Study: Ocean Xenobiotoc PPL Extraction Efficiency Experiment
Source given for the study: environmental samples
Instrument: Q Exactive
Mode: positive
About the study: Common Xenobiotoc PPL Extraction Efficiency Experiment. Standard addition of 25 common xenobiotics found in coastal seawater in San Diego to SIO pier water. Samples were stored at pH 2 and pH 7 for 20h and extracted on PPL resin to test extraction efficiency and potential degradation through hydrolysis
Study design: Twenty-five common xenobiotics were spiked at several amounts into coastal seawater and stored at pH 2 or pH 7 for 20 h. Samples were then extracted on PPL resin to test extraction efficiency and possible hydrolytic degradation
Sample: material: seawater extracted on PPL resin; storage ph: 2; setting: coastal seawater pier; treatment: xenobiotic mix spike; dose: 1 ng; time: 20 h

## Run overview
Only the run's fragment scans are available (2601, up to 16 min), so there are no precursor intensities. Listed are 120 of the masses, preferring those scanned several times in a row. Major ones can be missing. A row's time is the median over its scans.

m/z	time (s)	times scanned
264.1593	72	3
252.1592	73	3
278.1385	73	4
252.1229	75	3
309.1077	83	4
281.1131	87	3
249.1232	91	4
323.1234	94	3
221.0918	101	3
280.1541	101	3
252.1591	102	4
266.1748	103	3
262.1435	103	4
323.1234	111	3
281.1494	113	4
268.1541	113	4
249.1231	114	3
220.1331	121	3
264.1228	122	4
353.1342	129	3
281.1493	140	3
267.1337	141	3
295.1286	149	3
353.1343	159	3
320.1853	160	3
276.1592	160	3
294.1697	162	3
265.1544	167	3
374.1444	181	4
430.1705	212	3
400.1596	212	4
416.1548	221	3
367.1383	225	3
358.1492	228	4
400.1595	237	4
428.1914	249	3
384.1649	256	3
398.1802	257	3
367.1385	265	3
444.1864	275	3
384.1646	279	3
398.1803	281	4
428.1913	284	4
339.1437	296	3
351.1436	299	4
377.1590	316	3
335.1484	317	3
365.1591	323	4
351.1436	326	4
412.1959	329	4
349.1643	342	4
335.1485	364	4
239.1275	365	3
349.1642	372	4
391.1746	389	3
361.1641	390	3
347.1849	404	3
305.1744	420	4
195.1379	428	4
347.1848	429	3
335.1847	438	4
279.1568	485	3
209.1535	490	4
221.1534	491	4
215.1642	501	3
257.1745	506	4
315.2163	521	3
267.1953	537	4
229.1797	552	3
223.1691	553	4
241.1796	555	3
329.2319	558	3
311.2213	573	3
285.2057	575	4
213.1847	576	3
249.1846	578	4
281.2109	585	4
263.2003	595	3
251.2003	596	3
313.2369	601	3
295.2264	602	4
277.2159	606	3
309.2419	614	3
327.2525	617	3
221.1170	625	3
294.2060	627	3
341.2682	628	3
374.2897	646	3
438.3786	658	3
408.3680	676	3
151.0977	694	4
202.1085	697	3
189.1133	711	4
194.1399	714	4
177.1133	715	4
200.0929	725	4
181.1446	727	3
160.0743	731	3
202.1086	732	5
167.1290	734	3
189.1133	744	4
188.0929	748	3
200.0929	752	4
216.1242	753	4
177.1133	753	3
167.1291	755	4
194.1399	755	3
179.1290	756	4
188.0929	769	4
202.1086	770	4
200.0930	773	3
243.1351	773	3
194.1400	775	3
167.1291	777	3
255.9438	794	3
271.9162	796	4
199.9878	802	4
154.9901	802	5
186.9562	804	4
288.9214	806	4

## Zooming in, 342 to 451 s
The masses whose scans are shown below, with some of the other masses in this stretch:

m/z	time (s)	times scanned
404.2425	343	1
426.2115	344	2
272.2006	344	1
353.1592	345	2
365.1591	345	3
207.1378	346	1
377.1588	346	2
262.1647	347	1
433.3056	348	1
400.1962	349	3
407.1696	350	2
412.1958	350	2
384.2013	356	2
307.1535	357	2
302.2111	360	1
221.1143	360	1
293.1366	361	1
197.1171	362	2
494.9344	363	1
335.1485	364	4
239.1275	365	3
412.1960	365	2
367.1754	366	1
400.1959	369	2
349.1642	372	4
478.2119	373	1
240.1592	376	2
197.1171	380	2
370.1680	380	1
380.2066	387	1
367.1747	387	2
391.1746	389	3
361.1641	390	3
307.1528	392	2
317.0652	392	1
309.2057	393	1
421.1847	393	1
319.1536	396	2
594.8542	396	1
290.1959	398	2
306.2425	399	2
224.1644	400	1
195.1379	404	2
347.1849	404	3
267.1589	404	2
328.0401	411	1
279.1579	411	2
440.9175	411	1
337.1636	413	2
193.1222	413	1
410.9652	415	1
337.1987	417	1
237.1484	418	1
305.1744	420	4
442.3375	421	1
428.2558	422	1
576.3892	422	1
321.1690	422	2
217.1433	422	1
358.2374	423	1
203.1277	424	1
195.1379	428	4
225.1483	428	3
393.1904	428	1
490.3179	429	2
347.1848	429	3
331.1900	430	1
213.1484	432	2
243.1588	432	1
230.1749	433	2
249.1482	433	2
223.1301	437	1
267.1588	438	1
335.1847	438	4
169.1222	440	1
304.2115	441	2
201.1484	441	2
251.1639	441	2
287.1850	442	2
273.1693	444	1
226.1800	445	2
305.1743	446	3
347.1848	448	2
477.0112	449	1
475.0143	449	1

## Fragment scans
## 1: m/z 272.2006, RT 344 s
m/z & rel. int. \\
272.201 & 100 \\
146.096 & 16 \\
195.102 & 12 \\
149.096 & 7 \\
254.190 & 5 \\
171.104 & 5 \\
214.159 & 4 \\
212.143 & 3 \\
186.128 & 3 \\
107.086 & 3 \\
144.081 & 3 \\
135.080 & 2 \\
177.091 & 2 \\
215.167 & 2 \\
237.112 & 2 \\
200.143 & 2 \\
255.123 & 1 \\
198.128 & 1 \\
Likely formula C18H25NO ([M+H]+, ion C18H26NO+).
Assigned peaks: 272.201: precursor; 254.190: C18H24N+; 215.167: C15H21N+•; 214.159: C15H20N+; 212.143: C15H18N+; 200.143: C14H18N+; 198.128: C14H16N+; 186.128: C13H16N+; 171.104: C12H13N+•; 149.096: C10H13O+; 146.096: C10H12N+; 144.081: C10H10N+; 135.080: C9H11O+; 107.086: C8H11+

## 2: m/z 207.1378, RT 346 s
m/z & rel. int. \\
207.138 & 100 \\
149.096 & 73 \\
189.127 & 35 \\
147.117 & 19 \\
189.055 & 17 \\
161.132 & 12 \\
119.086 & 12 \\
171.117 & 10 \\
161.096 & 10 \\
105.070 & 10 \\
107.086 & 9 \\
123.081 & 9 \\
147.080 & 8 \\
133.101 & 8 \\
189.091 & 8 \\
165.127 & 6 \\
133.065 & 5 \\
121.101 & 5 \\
Likely formula C13H18O2 ([M+H]+, ion C13H19O2+).
Assigned peaks: 207.138: precursor; 189.127: C13H17O+; 171.117: C13H15+; 165.127: C11H17O+; 161.132: C12H17+; 161.096: C11H13O+; 149.096: C10H13O+; 147.117: C11H15+; 147.080: C10H11O+; 133.065: C9H9O+; 123.081: C8H11O+; 119.086: C9H11+; 107.086: C8H11+; 105.070: C8H9+
Ranked candidates for C13H18O2 [M+H]+: 4-Oxo-b-ionone, CC(=O)C=CC1=C(C)C(=O)CCC1(C)C: 7%; CC1=CCC2(O1)C(C)=CC(=O)CC2(C)C: 6%; 3,5,5-trimethyl-4-[(E)-3-oxobut-1-enyl]cyclohex-3-en-1-one, CC(=O)C=CC1=C(C)CC(=O)CC1(C)C: 5%; not listed: 82%

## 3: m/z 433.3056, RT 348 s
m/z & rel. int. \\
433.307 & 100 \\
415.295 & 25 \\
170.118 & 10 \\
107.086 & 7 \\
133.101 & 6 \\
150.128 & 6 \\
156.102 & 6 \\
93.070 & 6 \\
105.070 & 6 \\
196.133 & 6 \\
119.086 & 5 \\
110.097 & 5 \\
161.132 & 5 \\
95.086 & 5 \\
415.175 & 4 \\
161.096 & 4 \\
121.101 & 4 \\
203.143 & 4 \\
Best ion formula, uncertain: C25H41N2O4+.
Assigned peaks: 433.307: precursor; 203.143: C14H19O+; 196.133: C11H18NO2+; 170.118: C9H16NO2+; 161.132: C12H17+; 161.096: C11H13O+; 156.102: C8H14NO2+; 150.128: C10H16N+; 119.086: C9H11+; 110.097: C7H12N+; 107.086: C8H11+; 105.070: C8H9+; 95.086: C7H11+; 93.070: C7H9+

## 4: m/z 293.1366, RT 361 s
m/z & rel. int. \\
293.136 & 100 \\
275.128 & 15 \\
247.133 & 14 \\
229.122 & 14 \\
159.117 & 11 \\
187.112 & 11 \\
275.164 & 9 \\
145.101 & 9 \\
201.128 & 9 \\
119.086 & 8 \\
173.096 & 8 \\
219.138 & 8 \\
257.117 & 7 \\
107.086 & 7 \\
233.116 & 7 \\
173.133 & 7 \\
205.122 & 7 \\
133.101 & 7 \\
Likely formula C14H22O5 ([M+Na]+, ion C14H22NaO5+). This ion alone may not settle the call.
Assigned peaks: 293.136: precursor; 233.116: C12H18NaO3+; 219.138: C14H19O2+; 205.122: C13H17O2+; 201.128: C14H17O+; 187.112: C13H15O+; 173.133: C13H17+; 173.096: C12H13O+; 159.117: C12H15+; 145.101: C11H13+; 119.086: C9H11+; 107.086: C8H11+

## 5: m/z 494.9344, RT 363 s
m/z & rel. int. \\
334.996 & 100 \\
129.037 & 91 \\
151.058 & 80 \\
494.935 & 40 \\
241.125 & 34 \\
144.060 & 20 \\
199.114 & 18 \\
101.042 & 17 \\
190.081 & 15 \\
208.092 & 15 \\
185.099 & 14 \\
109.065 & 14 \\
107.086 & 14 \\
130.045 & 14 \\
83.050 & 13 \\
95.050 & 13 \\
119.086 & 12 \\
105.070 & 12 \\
Fragments with one fitting formula: 119.086 C9H11+, 109.065 C7H9O+, 107.086 C8H11+, 105.070 C8H9+, 95.050 C6H7O+. No confident formula. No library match.

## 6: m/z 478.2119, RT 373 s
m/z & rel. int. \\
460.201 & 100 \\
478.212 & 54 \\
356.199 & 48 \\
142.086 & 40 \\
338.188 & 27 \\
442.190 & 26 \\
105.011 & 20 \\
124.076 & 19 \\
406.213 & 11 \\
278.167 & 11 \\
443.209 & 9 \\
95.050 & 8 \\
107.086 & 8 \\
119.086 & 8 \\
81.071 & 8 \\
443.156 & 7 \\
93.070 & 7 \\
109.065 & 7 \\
Fragments with one fitting formula: 142.086 C7H12NO2+, 124.076 C7H10NO+, 119.086 C9H11+, 109.065 C7H9O+, 107.086 C8H11+, 95.050 C6H7O+, 93.070 C7H9+, 81.071 C6H9+. Tentative formulas, best first: C21H38NO7P2+, score 0.37. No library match.

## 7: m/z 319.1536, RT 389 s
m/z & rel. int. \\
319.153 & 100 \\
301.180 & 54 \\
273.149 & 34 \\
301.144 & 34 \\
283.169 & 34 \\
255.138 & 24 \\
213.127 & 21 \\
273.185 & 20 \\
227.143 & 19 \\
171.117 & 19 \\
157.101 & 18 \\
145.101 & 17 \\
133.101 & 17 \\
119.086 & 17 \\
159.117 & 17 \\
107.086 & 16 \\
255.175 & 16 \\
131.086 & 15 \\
Ion formula C18H23O5+; adduct and structure open.
Assigned peaks: 319.153: precursor; 301.144: C18H21O4+; 273.149: C17H21O3+; 255.138: C17H19O2+; 227.143: C16H19O+; 213.127: C15H17O+; 171.117: C13H15+; 159.117: C12H15+; 157.101: C12H13+; 145.101: C11H13+; 131.086: C10H11+; 119.086: C9H11+; 107.086: C8H11+

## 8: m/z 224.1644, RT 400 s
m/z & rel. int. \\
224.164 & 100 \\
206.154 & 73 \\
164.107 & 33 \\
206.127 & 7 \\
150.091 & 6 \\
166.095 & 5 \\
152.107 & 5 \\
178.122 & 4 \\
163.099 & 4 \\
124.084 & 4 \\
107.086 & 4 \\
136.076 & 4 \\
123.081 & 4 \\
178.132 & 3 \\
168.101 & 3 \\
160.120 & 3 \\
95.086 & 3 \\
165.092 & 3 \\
Best ion formula, uncertain: C13H22NO2+. This ion alone may not settle the call.
Assigned peaks: 224.164: precursor; 206.154: C13H20NO+; 165.092: C10H13O2+; 164.107: C10H14NO+; 152.107: C9H14NO+; 150.091: C9H12NO+; 123.081: C8H11O+; 107.086: C8H11+; 95.086: C7H11+

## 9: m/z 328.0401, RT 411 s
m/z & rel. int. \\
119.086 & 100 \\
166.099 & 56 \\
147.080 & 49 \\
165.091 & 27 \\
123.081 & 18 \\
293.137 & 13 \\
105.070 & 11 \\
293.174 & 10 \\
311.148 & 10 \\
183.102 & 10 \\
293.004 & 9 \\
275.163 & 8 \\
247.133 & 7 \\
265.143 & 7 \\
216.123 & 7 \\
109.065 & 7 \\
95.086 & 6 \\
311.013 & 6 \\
Fragments with one fitting formula: 123.081 C8H11O+, 119.086 C9H11+, 109.065 C7H9O+, 105.070 C8H9+, 95.086 C7H11+. Tentative formulas, best first: C14H15ClNO4S+, score 0.41. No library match.

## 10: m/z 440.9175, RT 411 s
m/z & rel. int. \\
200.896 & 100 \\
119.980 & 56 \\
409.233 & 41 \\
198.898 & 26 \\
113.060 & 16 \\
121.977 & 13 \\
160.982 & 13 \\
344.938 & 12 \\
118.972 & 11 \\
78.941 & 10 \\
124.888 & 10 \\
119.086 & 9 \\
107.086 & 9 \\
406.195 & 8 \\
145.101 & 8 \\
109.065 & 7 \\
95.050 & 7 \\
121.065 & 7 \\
Fragments with one fitting formula: 121.065 C8H9O+, 119.086 C9H11+, 113.060 C6H9O2+, 109.065 C7H9O+, 107.086 C8H11+, 95.050 C6H7O+. No confident formula. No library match.

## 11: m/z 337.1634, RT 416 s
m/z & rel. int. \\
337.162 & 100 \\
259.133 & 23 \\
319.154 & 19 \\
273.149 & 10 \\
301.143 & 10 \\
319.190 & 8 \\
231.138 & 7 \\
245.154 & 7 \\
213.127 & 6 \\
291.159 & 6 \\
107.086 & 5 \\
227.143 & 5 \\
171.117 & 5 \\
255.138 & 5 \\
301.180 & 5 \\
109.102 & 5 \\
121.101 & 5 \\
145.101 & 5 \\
Precursor loses H2O to 319.154, 2 H2O to 301.143, CH2O2 to 291.159, CH2O2 + H2O to 273.149. Fragments with one fitting formula: 145.101 C11H13+, 109.102 C8H13+, 107.086 C8H11+. No confident formula. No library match.

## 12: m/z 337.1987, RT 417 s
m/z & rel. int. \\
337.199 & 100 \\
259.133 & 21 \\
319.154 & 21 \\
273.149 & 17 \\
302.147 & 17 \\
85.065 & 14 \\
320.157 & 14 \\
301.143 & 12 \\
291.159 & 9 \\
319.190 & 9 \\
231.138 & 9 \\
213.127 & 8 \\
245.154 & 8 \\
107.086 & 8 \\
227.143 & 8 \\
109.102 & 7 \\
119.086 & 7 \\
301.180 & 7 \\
Precursor loses H2O to 319.190, 2 H2O to 301.180. Fragments with one fitting formula: 119.086 C9H11+, 109.102 C8H13+, 107.086 C8H11+, 85.065 C5H9O+. No confident formula. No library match.

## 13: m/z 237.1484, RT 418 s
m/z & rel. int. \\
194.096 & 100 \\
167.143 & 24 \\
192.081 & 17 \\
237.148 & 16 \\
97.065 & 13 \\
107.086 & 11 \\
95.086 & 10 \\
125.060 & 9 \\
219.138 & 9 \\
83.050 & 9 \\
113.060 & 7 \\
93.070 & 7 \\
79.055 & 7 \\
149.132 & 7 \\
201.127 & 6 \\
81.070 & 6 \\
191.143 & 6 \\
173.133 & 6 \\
Ion formula C14H21O3+; adduct and structure open.

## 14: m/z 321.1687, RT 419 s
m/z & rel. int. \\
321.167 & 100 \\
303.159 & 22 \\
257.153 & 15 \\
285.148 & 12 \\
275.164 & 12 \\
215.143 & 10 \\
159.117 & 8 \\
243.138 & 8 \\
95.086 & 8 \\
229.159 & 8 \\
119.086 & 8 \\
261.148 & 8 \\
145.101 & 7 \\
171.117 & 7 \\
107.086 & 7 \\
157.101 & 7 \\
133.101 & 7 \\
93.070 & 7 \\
Precursor loses H2O to 303.159, 2 H2O to 285.148, CH2O2 to 275.164, CH2O2 + H2O to 257.153. Fragments with one fitting formula: 159.117 C12H15+, 145.101 C11H13+, 119.086 C9H11+, 107.086 C8H11+, 95.086 C7H11+, 93.070 C7H9+. No confident formula. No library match.

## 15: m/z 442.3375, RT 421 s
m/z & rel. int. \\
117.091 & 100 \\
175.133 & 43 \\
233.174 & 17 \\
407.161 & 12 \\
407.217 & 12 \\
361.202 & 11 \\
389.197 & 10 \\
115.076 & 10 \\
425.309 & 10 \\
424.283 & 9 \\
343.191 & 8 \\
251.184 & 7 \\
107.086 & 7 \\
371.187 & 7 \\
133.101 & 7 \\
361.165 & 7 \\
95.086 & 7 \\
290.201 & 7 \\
[M+NH4]+ of C21H44O8; probably PPG (7), CC(O)COC(C)COC(C)COC(C)COC(C)COC(C)COC(C)CO or a near isomer. Likely class: Organooxygen compounds. This scan alone may not settle the call.
Assigned peaks: 233.174: C12H25O4+; 175.133: C9H19O3+; 117.091: C6H13O2+; 115.076: C6H11O2+; 107.086: C8H11+; 95.086: C7H11+
Ranked candidates for C21H44O8 [M+NH4]+: PPG (7), CC(O)COC(C)COC(C)COC(C)COC(C)COC(C)COC(C)CO: 20%; CC(O)COCC(C)OCC(C)OCC(C)OCC(C)OCC(C)OCC(C)O: 3%; OCCCOCCCOCCCOCCCOCCCOCCCOCCCO: 3%; not listed: 74%

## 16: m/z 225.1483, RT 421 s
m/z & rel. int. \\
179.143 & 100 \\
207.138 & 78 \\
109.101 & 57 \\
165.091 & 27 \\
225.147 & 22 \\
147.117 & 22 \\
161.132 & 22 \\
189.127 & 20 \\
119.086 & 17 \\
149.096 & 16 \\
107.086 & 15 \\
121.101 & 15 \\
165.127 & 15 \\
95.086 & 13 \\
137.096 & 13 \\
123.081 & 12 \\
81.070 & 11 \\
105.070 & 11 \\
Likely formula C13H20O3 ([M+H]+, ion C13H21O3+).
Assigned peaks: 225.147: precursor; 207.138: C13H19O2+; 189.127: C13H17O+; 179.143: C12H19O+; 165.127: C11H17O+; 165.091: C10H13O2+; 161.132: C12H17+; 149.096: C10H13O+; 147.117: C11H15+; 137.096: C9H13O+; 123.081: C8H11O+; 119.086: C9H11+; 109.101: C8H13+; 107.086: C8H11+; 105.070: C8H9+; 95.086: C7H11+; 81.070: C6H9+

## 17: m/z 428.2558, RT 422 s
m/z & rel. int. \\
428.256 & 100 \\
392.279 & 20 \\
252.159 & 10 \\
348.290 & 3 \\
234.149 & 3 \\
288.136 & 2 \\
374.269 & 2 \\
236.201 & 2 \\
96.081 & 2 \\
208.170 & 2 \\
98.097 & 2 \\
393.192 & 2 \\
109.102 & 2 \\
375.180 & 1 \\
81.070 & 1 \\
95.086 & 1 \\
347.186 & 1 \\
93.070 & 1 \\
Precursor loses HCl to 392.279, HPO3 to 348.290. Fragments with one fitting formula: 109.102 C8H13+, 98.097 C6H12N+, 96.081 C6H10N+, 95.086 C7H11+, 93.070 C7H9+, 81.070 C6H9+. No confident formula. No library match.

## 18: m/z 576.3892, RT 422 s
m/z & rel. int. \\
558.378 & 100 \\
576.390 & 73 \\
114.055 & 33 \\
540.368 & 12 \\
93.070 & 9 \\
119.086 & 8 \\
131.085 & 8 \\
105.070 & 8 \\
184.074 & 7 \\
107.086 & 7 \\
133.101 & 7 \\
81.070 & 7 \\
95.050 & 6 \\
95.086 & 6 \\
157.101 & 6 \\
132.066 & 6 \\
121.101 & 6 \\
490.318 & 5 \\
Likely formula C33H53NO7 ([M+H]+, ion C33H54NO7+).

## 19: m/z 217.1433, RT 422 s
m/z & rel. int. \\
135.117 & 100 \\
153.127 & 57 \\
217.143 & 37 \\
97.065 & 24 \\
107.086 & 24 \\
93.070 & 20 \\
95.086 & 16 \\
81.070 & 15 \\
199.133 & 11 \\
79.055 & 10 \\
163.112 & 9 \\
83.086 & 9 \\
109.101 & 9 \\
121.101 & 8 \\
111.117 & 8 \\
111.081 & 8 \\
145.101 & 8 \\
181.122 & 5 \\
Likely Undecanedioic acid, O=C(O)CCCCCCCCCC(=O)O (C11H20O4, [M+H]+). Likely class: Fatty Acyls.
Assigned peaks: 217.143: precursor; 199.133: C11H19O3+; 181.122: C11H17O2+; 163.112: C11H15O+; 153.127: C10H17O+; 145.101: C11H13+; 135.117: C10H15+; 111.117: C8H15+; 111.081: C7H11O+; 109.101: C8H13+; 107.086: C8H11+; 97.065: C6H9O+; 95.086: C7H11+; 93.070: C7H9+; 83.086: C6H11+; 81.070: C6H9+; 79.055: C6H7+
Ranked candidates for C11H20O4 [M+H]+: Undecanedioic acid, O=C(O)CCCCCCCCCC(=O)O: 76%; not listed: 24%

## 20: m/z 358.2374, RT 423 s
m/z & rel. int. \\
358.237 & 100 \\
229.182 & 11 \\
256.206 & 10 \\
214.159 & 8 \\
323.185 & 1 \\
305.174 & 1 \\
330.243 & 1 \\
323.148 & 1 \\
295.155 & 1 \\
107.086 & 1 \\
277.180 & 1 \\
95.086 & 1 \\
Best ion formula, uncertain: C22H32NO3+.
Assigned peaks: 358.237: precursor; 330.243: C21H32NO2+; 277.180: C17H25O3+; 256.206: C18H26N+; 229.182: C16H23N+•; 214.159: C15H20N+; 107.086: C8H11+; 95.086: C7H11+

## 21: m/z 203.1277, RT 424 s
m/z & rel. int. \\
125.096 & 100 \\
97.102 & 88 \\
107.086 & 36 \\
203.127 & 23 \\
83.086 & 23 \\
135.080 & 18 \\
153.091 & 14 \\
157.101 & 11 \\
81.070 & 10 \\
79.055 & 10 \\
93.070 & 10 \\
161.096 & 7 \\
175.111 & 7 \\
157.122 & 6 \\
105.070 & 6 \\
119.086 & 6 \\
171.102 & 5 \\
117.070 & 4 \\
Tentatively COC(=O)CCCCCCCC(=O)O or a related isomer (C10H18O4, [M+H]+).
Assigned peaks: 203.127: precursor; 171.102: C9H15O3+; 157.122: C9H17O2+; 153.091: C9H13O2+; 135.080: C9H11O+; 125.096: C8H13O+; 119.086: C9H11+; 117.070: C9H9+; 107.086: C8H11+; 105.070: C8H9+; 97.102: C7H13+; 93.070: C7H9+; 83.086: C6H11+; 81.070: C6H9+; 79.055: C6H7+
Ranked candidates for C10H18O4 [M+H]+: COC(=O)CCCCCCCC(=O)O: 44%; Sebacic acid, O=C(O)CCCCCCCCC(=O)O: 9%; not listed: 47%

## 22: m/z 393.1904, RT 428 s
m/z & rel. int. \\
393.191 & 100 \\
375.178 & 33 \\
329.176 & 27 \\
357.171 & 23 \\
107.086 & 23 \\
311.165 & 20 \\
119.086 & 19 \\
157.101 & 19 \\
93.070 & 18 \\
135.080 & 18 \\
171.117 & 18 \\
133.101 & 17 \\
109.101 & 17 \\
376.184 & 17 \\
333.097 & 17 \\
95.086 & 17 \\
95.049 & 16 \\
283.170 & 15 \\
Likely formula C21H28O7 ([M+H]+, ion C21H29O7+).
Assigned peaks: 393.191: precursor; 357.171: C21H25O5+; 329.176: C20H25O4+; 311.165: C20H23O3+; 283.170: C19H23O2+; 171.117: C13H15+; 157.101: C12H13+; 135.080: C9H11O+; 119.086: C9H11+; 109.101: C8H13+; 107.086: C8H11+; 95.086: C7H11+; 95.049: C6H7O+; 93.070: C7H9+

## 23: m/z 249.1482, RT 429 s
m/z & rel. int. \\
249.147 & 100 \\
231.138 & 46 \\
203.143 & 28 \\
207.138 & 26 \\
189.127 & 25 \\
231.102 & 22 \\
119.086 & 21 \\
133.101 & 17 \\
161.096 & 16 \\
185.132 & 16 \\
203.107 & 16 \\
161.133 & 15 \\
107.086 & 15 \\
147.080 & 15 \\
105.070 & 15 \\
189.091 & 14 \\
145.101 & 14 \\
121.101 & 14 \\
Precursor loses H2O to 231.138, C2H2O to 207.138, CH2O2 to 203.143, C2H4O2 to 189.127. Fragments with one fitting formula: 161.133 C12H17+, 161.096 C11H13O+, 147.080 C10H11O+, 145.101 C11H13+, 119.086 C9H11+, 107.086 C8H11+, 105.070 C8H9+. No confident formula. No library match.

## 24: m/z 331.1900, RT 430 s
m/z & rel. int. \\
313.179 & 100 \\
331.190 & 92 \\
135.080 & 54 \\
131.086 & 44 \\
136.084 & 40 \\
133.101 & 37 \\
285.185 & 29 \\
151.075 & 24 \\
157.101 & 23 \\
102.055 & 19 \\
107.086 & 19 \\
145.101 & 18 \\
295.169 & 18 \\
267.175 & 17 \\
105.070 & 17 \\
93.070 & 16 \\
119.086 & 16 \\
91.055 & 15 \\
Ion formula C20H27O4+; adduct and structure open.
Assigned peaks: 331.190: precursor; 295.169: C20H23O2+; 285.185: C19H25O2+; 267.175: C19H23O+; 157.101: C12H13+; 151.075: C9H11O2+; 145.101: C11H13+; 135.080: C9H11O+; 131.086: C10H11+; 119.086: C9H11+; 107.086: C8H11+; 105.070: C8H9+; 93.070: C7H9+; 91.055: C7H7+

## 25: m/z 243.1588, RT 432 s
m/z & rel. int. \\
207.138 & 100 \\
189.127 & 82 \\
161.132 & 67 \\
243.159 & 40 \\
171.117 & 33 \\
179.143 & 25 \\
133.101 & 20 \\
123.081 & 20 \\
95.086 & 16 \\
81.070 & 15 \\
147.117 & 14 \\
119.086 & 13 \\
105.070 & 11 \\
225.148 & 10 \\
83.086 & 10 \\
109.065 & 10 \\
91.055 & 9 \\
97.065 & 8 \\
Likely formula C13H22O4 ([M+H]+, ion C13H23O4+).
Assigned peaks: 243.159: precursor; 207.138: C13H19O2+; 189.127: C13H17O+; 179.143: C12H19O+; 171.117: C13H15+; 161.132: C12H17+; 147.117: C11H15+; 123.081: C8H11O+; 119.086: C9H11+; 109.065: C7H9O+; 105.070: C8H9+; 97.065: C6H9O+; 95.086: C7H11+; 91.055: C7H7+; 83.086: C6H11+; 81.070: C6H9+

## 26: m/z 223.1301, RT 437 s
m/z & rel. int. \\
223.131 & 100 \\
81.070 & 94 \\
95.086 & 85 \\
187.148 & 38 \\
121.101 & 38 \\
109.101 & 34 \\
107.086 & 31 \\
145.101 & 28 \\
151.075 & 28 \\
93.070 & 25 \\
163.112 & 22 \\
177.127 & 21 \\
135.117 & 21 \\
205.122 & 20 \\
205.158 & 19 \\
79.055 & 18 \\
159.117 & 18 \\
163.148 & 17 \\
Best ion formula, uncertain: C11H20NaO3+.
Assigned peaks: 223.131: precursor; 163.112: C11H15O+; 145.101: C11H13+; 135.117: C10H15+; 109.101: C8H13+; 107.086: C8H11+; 95.086: C7H11+; 93.070: C7H9+; 81.070: C6H9+; 79.055: C6H7+

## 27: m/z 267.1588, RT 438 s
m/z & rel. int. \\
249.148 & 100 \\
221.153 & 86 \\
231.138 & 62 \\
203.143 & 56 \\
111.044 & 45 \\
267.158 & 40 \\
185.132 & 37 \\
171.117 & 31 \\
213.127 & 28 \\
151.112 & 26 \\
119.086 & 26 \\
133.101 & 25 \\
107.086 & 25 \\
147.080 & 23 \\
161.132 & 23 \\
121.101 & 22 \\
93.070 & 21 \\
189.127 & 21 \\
Likely formula C15H22O4 ([M+H]+, ion C15H23O4+). Likely class: Prenol lipids.
Assigned peaks: 267.158: precursor; 249.148: C15H21O3+; 231.138: C15H19O2+; 221.153: C14H21O2+; 213.127: C15H17O+; 203.143: C14H19O+; 189.127: C13H17O+; 185.132: C14H17+; 171.117: C13H15+; 161.132: C12H17+; 151.112: C10H15O+; 147.080: C10H11O+; 119.086: C9H11+; 111.044: C6H7O2+; 107.086: C8H11+; 93.070: C7H9+

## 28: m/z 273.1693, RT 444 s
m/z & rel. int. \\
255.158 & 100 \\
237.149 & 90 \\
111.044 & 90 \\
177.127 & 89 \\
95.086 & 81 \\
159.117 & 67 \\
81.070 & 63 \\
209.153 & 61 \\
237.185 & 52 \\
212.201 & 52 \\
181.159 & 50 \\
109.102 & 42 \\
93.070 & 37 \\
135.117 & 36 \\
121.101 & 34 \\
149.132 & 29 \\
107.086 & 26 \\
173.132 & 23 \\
Likely formula C14H24O5 ([M+H]+, ion C14H25O5+).
Assigned peaks: 237.149: C14H21O3+; 209.153: C13H21O2+; 181.159: C12H21O+; 177.127: C12H17O+; 173.132: C13H17+; 159.117: C12H15+; 149.132: C11H17+; 135.117: C10H15+; 111.044: C6H7O2+; 109.102: C8H13+; 107.086: C8H11+; 95.086: C7H11+; 93.070: C7H9+; 81.070: C6H9+

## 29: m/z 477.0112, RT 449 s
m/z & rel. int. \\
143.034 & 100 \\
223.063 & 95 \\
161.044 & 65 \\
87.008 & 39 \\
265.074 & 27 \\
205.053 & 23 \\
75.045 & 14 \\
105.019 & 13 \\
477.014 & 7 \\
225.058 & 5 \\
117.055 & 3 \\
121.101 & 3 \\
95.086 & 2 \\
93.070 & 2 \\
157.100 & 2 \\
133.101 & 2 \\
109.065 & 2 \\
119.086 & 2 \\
Fragments with one fitting formula: 143.034 C6H7O4+, 105.019 C3H5O4+, 87.008 C3H3O3+, 75.045 C3H7O2+. Tentative formulas, best first: C12H17N2O14S2+, score 0.09. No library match.

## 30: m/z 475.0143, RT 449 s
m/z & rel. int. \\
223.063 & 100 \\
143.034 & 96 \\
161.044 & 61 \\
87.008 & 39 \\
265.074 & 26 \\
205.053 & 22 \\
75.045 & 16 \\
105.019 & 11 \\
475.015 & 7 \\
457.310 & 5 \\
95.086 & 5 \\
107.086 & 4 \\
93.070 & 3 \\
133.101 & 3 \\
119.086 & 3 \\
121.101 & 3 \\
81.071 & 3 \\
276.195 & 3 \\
Likely metal adduct ion.

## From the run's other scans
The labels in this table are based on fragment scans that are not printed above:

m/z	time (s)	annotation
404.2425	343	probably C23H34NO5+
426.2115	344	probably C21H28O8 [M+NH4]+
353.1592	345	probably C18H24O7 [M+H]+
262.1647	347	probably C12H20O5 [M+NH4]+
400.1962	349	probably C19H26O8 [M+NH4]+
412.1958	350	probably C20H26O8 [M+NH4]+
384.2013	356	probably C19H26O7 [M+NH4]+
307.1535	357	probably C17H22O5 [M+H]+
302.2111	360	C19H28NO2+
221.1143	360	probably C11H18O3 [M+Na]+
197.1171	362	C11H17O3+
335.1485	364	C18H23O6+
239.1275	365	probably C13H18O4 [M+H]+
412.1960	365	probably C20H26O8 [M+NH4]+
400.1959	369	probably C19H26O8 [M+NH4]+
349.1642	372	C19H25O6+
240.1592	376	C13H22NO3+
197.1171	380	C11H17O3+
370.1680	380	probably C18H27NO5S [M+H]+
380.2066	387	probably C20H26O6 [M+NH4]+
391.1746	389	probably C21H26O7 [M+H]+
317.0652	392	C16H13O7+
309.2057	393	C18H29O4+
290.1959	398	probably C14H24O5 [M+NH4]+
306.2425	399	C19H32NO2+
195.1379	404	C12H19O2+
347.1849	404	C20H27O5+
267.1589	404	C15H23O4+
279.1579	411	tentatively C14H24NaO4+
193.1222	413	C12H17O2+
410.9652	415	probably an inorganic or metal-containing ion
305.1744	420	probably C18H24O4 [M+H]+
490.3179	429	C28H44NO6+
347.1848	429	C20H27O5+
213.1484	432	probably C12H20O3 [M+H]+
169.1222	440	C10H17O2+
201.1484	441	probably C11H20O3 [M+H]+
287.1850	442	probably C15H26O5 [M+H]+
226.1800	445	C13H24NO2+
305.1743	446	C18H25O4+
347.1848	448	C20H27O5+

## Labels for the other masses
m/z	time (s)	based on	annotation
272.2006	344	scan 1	probably C18H25NO [M+H]+
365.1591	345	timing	probably [M+H-H2O]+ of the molecule that gives 400.1962 (C19H26O8)
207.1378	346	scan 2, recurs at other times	probably C13H18O2 [M+H]+ (perhaps background, or a peak's tail)
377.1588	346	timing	probably [M+H-H2O]+ of the molecule that gives 412.1958 (C20H26O8)
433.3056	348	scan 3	tentatively C25H41N2O4+
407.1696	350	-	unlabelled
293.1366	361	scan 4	probably C14H22O5 [M+Na]+
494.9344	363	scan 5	unlabelled
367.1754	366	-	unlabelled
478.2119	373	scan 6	unlabelled
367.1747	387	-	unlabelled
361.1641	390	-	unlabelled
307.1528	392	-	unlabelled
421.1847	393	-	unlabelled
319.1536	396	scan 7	C18H23O5+
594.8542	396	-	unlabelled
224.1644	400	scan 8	tentatively C13H22NO2+
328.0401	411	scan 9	unlabelled
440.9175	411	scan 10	unlabelled
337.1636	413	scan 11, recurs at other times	unlabelled (perhaps background, or a peak's tail)
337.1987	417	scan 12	unlabelled
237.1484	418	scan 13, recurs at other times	probably C14H21O3+ (perhaps background, or a peak's tail)
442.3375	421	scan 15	likely PPG (7) or an isomer, C21H44O8 [M+NH4]+, usually a lab contaminant
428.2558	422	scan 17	unlabelled
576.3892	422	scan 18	probably C33H53NO7 [M+H]+
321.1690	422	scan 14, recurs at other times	unlabelled (perhaps background, or a peak's tail)
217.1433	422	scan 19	likely Undecanedioic acid, C11H20O4 [M+H]+
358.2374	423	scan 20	tentatively C22H32NO3+
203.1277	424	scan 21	tentatively COC(=O)CCCCCCCC(=O)O or an isomer, C10H18O4 [M+H]+
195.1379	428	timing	probably [M+H-H2O]+ of the molecule that gives 213.1484 (C12H20O3)
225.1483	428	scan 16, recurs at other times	probably C13H20O3 [M+H]+ (perhaps background, or a peak's tail)
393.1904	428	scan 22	probably C21H28O7 [M+H]+
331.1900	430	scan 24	C20H27O4+
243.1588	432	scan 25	probably C13H22O4 [M+H]+
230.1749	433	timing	probably [M+NH4]+ of the molecule that gives 213.1484 (C12H20O3)
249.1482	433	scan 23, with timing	probably [M+H-H2O]+ of the molecule that gives 267.1588 (C15H22O4)
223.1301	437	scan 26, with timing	probably [M+Na]+ of the molecule that gives 201.1484 (C11H20O3)
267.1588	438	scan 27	probably C15H22O4 [M+H]+
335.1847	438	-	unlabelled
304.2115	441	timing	probably [M+NH4]+ of the molecule that gives 287.1850 (C15H26O5)
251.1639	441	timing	probably [M+H-2H2O]+ of the molecule that gives 287.1850 (C15H26O5)
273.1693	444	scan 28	probably C14H24O5 [M+H]+
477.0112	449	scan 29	unlabelled
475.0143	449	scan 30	probably a metal adduct ion

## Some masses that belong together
- At 349 s, 2 masses probably come from one molecule, C19H26O8: 400.1962 [M+NH4]+ and 365.1591 [M+H-H2O]+.
- At 350 s, 2 masses probably come from one molecule, C20H26O8: 412.1958 [M+NH4]+ and 377.1588 [M+H-H2O]+.
- At 432 s, 3 masses probably come from one molecule, C12H20O3: 213.1484 [M+H]+, 230.1749 [M+NH4]+ and 195.1379 [M+H-H2O]+.
- At 438 s, 2 masses probably come from one molecule, C15H22O4: 267.1588 [M+H]+ and 249.1482 [M+H-H2O]+.
- At 441 s, 2 masses probably come from one molecule, C11H20O3: 201.1484 [M+H]+ and 223.1301 [M+Na]+.
- At 442 s, 3 masses probably come from one molecule, C15H26O5: 287.1850 [M+H]+, 304.2115 [M+NH4]+ and 251.1639 [M+H-2H2O]+.